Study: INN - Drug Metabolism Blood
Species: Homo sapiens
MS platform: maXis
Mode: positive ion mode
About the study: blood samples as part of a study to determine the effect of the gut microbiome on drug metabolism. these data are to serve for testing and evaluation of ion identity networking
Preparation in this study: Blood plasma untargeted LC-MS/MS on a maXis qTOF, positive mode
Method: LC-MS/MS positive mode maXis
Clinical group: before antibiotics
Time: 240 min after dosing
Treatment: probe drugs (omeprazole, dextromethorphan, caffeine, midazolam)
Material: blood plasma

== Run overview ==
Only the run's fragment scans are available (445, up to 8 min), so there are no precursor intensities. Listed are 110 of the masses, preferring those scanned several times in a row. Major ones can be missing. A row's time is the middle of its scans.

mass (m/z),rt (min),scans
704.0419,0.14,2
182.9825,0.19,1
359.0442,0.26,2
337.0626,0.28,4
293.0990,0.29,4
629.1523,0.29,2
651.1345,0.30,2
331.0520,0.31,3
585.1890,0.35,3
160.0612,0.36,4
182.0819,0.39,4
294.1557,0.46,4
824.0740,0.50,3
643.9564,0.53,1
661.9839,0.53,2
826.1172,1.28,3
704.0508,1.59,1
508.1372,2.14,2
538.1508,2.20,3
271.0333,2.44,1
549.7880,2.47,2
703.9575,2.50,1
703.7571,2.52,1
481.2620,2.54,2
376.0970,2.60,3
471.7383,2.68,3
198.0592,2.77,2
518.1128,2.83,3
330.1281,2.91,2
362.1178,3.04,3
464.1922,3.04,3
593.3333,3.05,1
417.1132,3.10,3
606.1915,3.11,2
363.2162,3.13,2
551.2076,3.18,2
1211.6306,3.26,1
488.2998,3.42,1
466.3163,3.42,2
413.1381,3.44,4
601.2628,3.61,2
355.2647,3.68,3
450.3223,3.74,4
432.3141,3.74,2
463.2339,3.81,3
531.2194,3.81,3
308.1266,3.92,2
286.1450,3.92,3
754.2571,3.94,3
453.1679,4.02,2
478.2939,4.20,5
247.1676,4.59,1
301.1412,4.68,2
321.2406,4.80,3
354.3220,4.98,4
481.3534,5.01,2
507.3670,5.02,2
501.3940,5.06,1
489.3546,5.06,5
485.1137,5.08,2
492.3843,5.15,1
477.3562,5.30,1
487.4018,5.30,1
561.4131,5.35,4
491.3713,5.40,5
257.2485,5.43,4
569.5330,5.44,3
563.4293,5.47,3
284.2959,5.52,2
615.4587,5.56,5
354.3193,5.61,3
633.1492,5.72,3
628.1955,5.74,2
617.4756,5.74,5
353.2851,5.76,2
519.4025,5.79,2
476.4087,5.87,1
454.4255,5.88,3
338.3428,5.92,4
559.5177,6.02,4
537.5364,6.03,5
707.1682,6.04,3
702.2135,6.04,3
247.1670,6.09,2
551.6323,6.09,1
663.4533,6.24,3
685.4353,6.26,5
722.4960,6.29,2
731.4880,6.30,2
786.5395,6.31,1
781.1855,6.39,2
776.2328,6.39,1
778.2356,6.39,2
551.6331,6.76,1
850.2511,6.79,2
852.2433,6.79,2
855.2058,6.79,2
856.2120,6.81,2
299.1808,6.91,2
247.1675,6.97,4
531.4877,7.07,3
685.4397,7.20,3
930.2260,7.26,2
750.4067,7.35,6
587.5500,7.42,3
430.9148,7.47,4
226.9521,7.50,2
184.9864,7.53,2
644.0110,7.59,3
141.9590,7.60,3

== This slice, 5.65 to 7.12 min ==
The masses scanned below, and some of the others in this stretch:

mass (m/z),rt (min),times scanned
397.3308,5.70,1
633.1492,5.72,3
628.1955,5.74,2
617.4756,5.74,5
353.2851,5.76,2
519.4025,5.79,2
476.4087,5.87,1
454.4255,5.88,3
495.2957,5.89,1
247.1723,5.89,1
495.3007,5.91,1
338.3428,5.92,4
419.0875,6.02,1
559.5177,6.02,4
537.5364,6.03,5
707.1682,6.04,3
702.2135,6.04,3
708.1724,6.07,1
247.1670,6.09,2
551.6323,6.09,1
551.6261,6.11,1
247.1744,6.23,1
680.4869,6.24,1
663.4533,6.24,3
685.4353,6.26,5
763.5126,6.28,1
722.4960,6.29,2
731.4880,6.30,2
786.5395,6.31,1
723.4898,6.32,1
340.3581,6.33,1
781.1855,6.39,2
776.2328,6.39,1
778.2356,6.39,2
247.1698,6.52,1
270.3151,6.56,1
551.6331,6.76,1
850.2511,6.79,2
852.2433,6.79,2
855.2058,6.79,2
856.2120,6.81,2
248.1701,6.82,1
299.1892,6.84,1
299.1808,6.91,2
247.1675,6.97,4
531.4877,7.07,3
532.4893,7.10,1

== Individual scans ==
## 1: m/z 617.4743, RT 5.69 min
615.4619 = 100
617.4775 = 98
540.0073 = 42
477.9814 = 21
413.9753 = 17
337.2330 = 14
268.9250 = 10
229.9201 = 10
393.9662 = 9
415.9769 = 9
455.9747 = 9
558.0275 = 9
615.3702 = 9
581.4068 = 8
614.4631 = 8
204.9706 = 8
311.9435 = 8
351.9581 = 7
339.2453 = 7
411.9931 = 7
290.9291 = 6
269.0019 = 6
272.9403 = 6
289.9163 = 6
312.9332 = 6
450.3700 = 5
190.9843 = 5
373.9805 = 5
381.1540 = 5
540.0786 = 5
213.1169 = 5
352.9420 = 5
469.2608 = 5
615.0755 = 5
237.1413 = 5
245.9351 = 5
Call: Ion formula probably C36H66NaO6+. A better scan would help confirm this.

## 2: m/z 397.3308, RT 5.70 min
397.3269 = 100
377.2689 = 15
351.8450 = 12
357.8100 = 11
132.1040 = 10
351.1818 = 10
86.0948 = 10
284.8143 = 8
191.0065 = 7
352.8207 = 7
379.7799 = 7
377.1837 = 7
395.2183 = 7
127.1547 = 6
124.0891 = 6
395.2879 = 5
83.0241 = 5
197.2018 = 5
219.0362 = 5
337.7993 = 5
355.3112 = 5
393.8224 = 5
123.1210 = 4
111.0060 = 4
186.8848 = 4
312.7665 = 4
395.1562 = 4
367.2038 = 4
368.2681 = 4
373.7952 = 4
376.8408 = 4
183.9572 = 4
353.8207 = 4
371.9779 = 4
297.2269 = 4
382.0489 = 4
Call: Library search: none. No confident formula. Low-mass fragments fit 86.0948 C5H12N+, 83.0241 C3H3N2O+. Possible markers: 86.0948 (leucine or isoleucine immonium).

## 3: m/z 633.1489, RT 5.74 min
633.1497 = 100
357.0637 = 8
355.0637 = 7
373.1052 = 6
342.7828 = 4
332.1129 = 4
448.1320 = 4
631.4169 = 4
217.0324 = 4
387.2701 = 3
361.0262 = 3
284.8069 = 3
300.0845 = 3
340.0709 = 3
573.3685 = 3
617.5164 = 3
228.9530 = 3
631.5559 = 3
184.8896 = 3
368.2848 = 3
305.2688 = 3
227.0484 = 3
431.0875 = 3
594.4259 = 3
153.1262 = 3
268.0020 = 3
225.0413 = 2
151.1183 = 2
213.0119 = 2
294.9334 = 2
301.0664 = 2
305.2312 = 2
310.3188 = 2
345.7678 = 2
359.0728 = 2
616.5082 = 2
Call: Ion formula probably C27H30NaO16+. This ion alone may not settle the call.

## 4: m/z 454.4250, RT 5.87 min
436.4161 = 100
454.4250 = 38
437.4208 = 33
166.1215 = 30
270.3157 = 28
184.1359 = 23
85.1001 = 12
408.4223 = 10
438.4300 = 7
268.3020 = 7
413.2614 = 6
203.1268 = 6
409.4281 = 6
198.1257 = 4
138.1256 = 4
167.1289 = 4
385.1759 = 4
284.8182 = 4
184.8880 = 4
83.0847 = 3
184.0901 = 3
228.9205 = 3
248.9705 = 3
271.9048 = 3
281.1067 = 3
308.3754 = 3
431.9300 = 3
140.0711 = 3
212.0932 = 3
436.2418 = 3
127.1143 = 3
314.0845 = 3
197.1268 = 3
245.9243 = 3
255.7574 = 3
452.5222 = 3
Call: [M+H]+ of C28H55NO3; a weak lead is 10-(octadecylamino)-10-oxodecanoic acid, CCCCCCCCCCCCCCCCCCNC(=O)CCCCCCCCC(=O)O or something close to it. Likely class: Fatty Acyls.
Annotated peaks: 454.4250 precursor | 436.4161 C28H54NO2+ loss of H2O | 408.4223 C27H54NO+ loss of CH2O2 | 270.3157 C18H40N+ | 268.3020 C18H38N+ | 166.1215 C10H16NO+ | 85.1001 C6H13+

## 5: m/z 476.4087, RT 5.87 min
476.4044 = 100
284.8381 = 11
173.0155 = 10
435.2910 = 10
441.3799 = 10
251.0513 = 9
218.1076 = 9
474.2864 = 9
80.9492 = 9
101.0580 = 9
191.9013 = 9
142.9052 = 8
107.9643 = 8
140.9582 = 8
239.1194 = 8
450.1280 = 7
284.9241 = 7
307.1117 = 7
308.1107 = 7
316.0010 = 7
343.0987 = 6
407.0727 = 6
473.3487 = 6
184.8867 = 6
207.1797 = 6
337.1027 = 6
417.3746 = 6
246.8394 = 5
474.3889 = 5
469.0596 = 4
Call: Appears at about the same time as scan 4, and the two masses fit one molecule, C28H55NO3, as [M+H]+ there and [M+Na]+ here. So this ion is probably C28H55NNaO3+.

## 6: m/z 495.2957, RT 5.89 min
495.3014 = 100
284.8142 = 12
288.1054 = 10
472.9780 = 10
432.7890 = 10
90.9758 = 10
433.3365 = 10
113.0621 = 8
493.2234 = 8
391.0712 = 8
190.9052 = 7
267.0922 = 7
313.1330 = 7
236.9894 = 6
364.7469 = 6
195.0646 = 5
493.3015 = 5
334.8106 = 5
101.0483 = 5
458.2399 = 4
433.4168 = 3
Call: Ion formula probably C29H45NaO3P+. This ion alone may not settle the call.

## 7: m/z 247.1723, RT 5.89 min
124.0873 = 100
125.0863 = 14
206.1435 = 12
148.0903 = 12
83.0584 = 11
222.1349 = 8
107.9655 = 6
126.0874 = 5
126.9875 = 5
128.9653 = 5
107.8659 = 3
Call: Ion formula probably C16H23O2+. A better scan would help confirm this.

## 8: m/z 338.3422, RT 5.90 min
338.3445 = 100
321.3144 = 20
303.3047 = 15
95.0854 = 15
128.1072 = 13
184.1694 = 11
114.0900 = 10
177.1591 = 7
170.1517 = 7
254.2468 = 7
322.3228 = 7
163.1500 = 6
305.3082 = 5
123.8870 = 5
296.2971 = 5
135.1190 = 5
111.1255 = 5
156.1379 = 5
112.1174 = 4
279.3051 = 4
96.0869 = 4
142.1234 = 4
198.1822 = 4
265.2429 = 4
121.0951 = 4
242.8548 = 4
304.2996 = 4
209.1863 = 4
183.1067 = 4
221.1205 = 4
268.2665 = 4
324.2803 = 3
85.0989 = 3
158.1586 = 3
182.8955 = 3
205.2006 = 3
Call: A weak lead: FA 22:1 amide, C22H43NO, [M+H]+.
Annotated peaks: 338.3445 precursor | 321.3144 C22H41O+ loss of NH3 | 304.2996 C21H38N+ | 303.3047 C22H39+ loss of H2O + NH3 | 296.2971 C19H38NO+ loss of C3H6 | 279.3051 C20H39+ loss of C2H5NO | 268.2665 C17H34NO+ loss of C5H10 | 254.2468 C16H32NO+ loss of C6H12 | 184.1694 C11H22NO+ | 163.1500 C12H19+ | 156.1379 C9H18NO+ | 142.1234 C8H16NO+ | 128.1072 C7H14NO+ | 114.0900 C6H12NO+ | 95.0854 C7H11+

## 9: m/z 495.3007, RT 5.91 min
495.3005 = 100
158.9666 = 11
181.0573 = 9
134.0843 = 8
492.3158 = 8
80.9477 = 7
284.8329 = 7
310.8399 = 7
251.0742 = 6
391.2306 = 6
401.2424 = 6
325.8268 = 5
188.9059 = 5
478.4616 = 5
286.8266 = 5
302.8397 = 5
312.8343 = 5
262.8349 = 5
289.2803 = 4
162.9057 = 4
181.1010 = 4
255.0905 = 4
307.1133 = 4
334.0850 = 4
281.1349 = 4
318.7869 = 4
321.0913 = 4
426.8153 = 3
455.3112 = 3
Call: Composition C29H45NaO3P+; not identified further. This ion alone may not settle the call.

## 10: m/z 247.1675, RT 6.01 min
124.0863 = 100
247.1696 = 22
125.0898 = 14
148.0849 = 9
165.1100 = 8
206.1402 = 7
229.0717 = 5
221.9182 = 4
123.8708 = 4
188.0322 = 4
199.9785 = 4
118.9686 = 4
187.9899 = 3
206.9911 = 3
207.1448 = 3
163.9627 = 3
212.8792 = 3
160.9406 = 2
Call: Ion formula probably C12H19N6+. A better scan would help confirm this.
Annotated peaks: 206.1402 C10H16N5+ loss of C2H3N | 124.0863 C6H10N3+

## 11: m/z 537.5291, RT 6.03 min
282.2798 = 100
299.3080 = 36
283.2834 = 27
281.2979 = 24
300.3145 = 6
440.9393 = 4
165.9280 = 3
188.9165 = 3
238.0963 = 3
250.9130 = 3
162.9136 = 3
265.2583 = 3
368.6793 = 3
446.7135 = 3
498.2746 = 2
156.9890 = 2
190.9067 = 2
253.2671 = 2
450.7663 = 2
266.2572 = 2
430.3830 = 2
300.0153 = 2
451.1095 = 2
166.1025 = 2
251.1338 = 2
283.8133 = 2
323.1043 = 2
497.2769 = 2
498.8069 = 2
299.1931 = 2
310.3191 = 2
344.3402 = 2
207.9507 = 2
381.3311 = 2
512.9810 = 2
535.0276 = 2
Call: [M+H]+ of C34H68N2O2; a weak lead is N-[2-(hexadecanoylamino)ethyl]hexadecanamide, CCCCCCCCCCCCCCCC(=O)NCCNC(=O)CCCCCCCCCCCCCCC or something close to it. Likely class: Fatty Acyls. A better scan would help confirm this.
Annotated peaks: 299.3080 C18H39N2O+ | 282.2798 C18H36NO+ | 281.2979 C18H37N2+

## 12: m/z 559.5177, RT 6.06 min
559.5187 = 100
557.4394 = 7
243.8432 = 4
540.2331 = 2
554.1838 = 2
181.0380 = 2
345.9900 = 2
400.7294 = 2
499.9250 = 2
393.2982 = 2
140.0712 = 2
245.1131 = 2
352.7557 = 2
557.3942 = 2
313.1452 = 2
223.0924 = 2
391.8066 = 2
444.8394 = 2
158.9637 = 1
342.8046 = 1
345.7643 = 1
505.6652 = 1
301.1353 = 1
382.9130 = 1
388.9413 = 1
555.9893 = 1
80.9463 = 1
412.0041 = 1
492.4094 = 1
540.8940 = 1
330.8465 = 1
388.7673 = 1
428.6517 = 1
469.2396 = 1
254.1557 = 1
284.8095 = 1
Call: Elutes with scan 11, and the two masses fit one molecule, C34H68N2O2, as [M+H]+ there and [M+Na]+ here. That would make the ion C34H68N2NaO2+.

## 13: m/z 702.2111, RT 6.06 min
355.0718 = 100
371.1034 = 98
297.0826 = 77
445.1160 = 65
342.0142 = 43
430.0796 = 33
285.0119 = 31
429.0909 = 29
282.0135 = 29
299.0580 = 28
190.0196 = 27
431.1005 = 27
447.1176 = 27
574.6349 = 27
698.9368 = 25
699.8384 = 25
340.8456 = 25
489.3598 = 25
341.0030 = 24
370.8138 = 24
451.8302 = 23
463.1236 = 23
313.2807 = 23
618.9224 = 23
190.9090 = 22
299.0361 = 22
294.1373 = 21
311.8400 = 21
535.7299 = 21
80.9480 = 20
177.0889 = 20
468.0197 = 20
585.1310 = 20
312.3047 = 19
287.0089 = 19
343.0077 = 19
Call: Reads as siloxane background ion. A better scan would help confirm this.

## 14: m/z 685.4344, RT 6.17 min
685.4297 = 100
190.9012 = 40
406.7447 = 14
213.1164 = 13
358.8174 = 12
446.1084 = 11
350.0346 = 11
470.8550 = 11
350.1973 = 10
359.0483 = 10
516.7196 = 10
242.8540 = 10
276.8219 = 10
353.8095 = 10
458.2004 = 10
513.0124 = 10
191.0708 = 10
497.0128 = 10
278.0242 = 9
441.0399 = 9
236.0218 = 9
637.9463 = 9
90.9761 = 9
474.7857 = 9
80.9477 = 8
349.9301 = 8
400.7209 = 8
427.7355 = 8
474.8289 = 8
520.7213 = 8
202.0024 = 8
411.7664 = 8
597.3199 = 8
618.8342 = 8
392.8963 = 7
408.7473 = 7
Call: Composition C42H63NaO4P+; not identified further. This ion alone may not settle the call.

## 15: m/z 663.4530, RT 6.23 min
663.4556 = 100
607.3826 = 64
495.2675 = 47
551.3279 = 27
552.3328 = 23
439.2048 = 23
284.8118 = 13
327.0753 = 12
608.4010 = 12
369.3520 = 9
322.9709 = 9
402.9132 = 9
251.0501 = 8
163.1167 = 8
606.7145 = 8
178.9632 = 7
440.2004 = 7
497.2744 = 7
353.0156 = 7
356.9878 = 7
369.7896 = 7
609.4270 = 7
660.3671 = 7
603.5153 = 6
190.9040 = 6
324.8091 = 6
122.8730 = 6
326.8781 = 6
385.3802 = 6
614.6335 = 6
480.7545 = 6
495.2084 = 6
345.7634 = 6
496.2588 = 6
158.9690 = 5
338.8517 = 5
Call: Composition C42H64O4P+; not identified further.

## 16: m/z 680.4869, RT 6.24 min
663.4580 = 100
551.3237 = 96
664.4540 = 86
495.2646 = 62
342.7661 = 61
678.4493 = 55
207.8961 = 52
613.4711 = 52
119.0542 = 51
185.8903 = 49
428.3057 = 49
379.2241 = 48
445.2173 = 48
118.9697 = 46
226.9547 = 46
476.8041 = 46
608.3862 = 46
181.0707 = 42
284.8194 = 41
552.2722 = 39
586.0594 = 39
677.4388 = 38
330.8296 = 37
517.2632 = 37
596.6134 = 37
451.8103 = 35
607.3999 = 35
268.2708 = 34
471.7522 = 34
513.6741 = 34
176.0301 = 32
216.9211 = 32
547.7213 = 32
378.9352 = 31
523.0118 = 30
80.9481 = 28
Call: Ion formula probably C42H67NO4P+. A better scan would help confirm this. Much of the strong signal is not assigned to this ion.

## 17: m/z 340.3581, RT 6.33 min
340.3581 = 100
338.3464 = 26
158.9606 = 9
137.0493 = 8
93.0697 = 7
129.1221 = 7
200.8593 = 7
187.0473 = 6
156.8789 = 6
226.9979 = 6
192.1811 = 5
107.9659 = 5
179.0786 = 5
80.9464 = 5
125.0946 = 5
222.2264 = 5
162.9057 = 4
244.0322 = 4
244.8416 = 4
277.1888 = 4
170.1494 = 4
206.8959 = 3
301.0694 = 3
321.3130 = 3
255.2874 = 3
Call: Ion formula probably C22H46NO+. A better scan would help confirm this.

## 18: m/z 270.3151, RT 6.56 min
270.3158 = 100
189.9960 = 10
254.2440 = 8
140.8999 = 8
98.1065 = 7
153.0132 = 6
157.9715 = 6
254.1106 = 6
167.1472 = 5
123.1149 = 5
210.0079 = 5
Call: Ion formula probably C18H40N+.

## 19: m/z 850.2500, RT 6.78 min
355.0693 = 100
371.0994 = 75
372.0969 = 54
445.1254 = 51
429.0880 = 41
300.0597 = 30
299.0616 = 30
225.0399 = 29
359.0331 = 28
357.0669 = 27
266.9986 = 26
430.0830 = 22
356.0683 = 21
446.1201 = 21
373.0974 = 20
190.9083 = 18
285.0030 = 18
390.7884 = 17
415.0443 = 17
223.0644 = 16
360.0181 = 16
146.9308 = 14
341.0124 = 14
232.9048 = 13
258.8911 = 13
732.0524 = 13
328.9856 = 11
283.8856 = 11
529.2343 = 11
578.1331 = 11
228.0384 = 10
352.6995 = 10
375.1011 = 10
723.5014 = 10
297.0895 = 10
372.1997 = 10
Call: Reads as siloxane background ion. A better scan would help confirm this.

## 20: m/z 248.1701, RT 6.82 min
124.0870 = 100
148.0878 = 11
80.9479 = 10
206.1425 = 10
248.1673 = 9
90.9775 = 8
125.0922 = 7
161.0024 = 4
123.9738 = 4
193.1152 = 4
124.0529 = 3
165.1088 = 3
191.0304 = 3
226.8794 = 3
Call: Ion formula probably C12H19N6+. The selected precursor is its M+1 isotope peak.

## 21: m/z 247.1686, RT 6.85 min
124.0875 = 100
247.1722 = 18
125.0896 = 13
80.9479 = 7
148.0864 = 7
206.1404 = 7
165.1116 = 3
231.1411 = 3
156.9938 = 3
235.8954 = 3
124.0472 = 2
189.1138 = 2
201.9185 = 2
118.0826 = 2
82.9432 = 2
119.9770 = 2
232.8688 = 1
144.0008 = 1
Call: Ion formula probably C12H19N6+. A better scan would help confirm this.
Annotated peaks: 206.1404 C10H16N5+ loss of C2H3N | 148.0864 C8H10N3+ loss of C4H9N3 | 124.0875 C6H10N3+

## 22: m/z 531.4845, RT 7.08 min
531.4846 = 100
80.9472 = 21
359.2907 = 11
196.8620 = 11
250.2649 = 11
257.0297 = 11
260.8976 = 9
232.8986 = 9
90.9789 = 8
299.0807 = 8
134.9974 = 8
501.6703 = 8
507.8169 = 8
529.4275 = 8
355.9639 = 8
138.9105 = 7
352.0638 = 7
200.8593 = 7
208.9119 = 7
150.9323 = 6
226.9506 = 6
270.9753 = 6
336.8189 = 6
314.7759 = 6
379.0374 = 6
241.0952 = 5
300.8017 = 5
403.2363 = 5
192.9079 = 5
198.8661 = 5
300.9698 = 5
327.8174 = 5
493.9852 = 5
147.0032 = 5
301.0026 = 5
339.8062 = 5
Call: Composition C32H64N2NaO2+; not identified further. This ion alone may not settle the call.

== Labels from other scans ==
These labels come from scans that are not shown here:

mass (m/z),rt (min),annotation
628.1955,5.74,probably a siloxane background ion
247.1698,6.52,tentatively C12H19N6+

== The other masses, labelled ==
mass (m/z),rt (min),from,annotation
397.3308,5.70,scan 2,unknown
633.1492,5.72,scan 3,tentatively C27H30NaO16+
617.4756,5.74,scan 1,tentatively C36H66NaO6+
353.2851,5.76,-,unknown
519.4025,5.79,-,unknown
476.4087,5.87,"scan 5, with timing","probably [M+Na]+ of the molecule that gives 454.4255 (tentatively 10-(octadecylamino)-10-oxodecanoic acid or an isomer), usually a lab contaminant"
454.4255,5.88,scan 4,"tentatively 10-(octadecylamino)-10-oxodecanoic acid or an isomer, C28H55NO3 [M+H]+, usually a lab contaminant"
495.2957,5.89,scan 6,tentatively C29H45NaO3P+
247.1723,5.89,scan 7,tentatively C16H23O2+
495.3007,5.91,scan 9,probably C29H45NaO3P+
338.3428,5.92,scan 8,"tentatively FA 22:1 amide, C22H43NO [M+H]+, usually a lab contaminant"
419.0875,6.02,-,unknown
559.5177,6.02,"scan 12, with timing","probably [M+Na]+ of the molecule that gives 537.5364 (tentatively N-[2-(hexadecanoylamino)ethyl]hexadecanamide or an isomer), usually a lab contaminant"
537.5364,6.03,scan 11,"tentatively N-[2-(hexadecanoylamino)ethyl]hexadecanamide or an isomer, C34H68N2O2 [M+H]+, usually a lab contaminant"
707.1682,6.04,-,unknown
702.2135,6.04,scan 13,probably a siloxane background ion
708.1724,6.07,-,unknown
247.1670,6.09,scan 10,tentatively C12H19N6+
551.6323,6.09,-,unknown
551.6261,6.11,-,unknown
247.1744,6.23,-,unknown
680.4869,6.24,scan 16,tentatively C42H67NO4P+ (the spectrum may be mixed)
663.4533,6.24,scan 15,probably C42H64O4P+
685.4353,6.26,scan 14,probably C42H63NaO4P+
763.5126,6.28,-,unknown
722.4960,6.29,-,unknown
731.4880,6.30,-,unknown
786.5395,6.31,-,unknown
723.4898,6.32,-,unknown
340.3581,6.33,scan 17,tentatively C22H46NO+
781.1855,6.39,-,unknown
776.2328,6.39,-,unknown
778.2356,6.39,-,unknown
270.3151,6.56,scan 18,tentatively C18H40N+
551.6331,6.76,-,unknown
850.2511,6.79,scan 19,probably a siloxane background ion
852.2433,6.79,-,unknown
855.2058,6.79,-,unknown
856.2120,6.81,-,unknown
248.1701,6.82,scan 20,perhaps an isotope peak of C12H19N6+
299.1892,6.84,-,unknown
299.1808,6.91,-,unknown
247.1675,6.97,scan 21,tentatively C12H19N6+
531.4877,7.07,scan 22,probably C32H64N2NaO2+
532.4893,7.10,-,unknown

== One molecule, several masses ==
- At 5.88 min, 2 masses probably come from one molecule, tentatively 10-(octadecylamino)-10-oxodecanoic acid or an isomer (C28H55NO3), usually a lab contaminant: 454.4255 [M+H]+ and 476.4087 [M+Na]+.
- At 6.03 min, 2 masses probably come from one molecule, tentatively N-[2-(hexadecanoylamino)ethyl]hexadecanamide or an isomer (C34H68N2O2), usually a lab contaminant: 537.5364 [M+H]+ and 559.5177 [M+Na]+.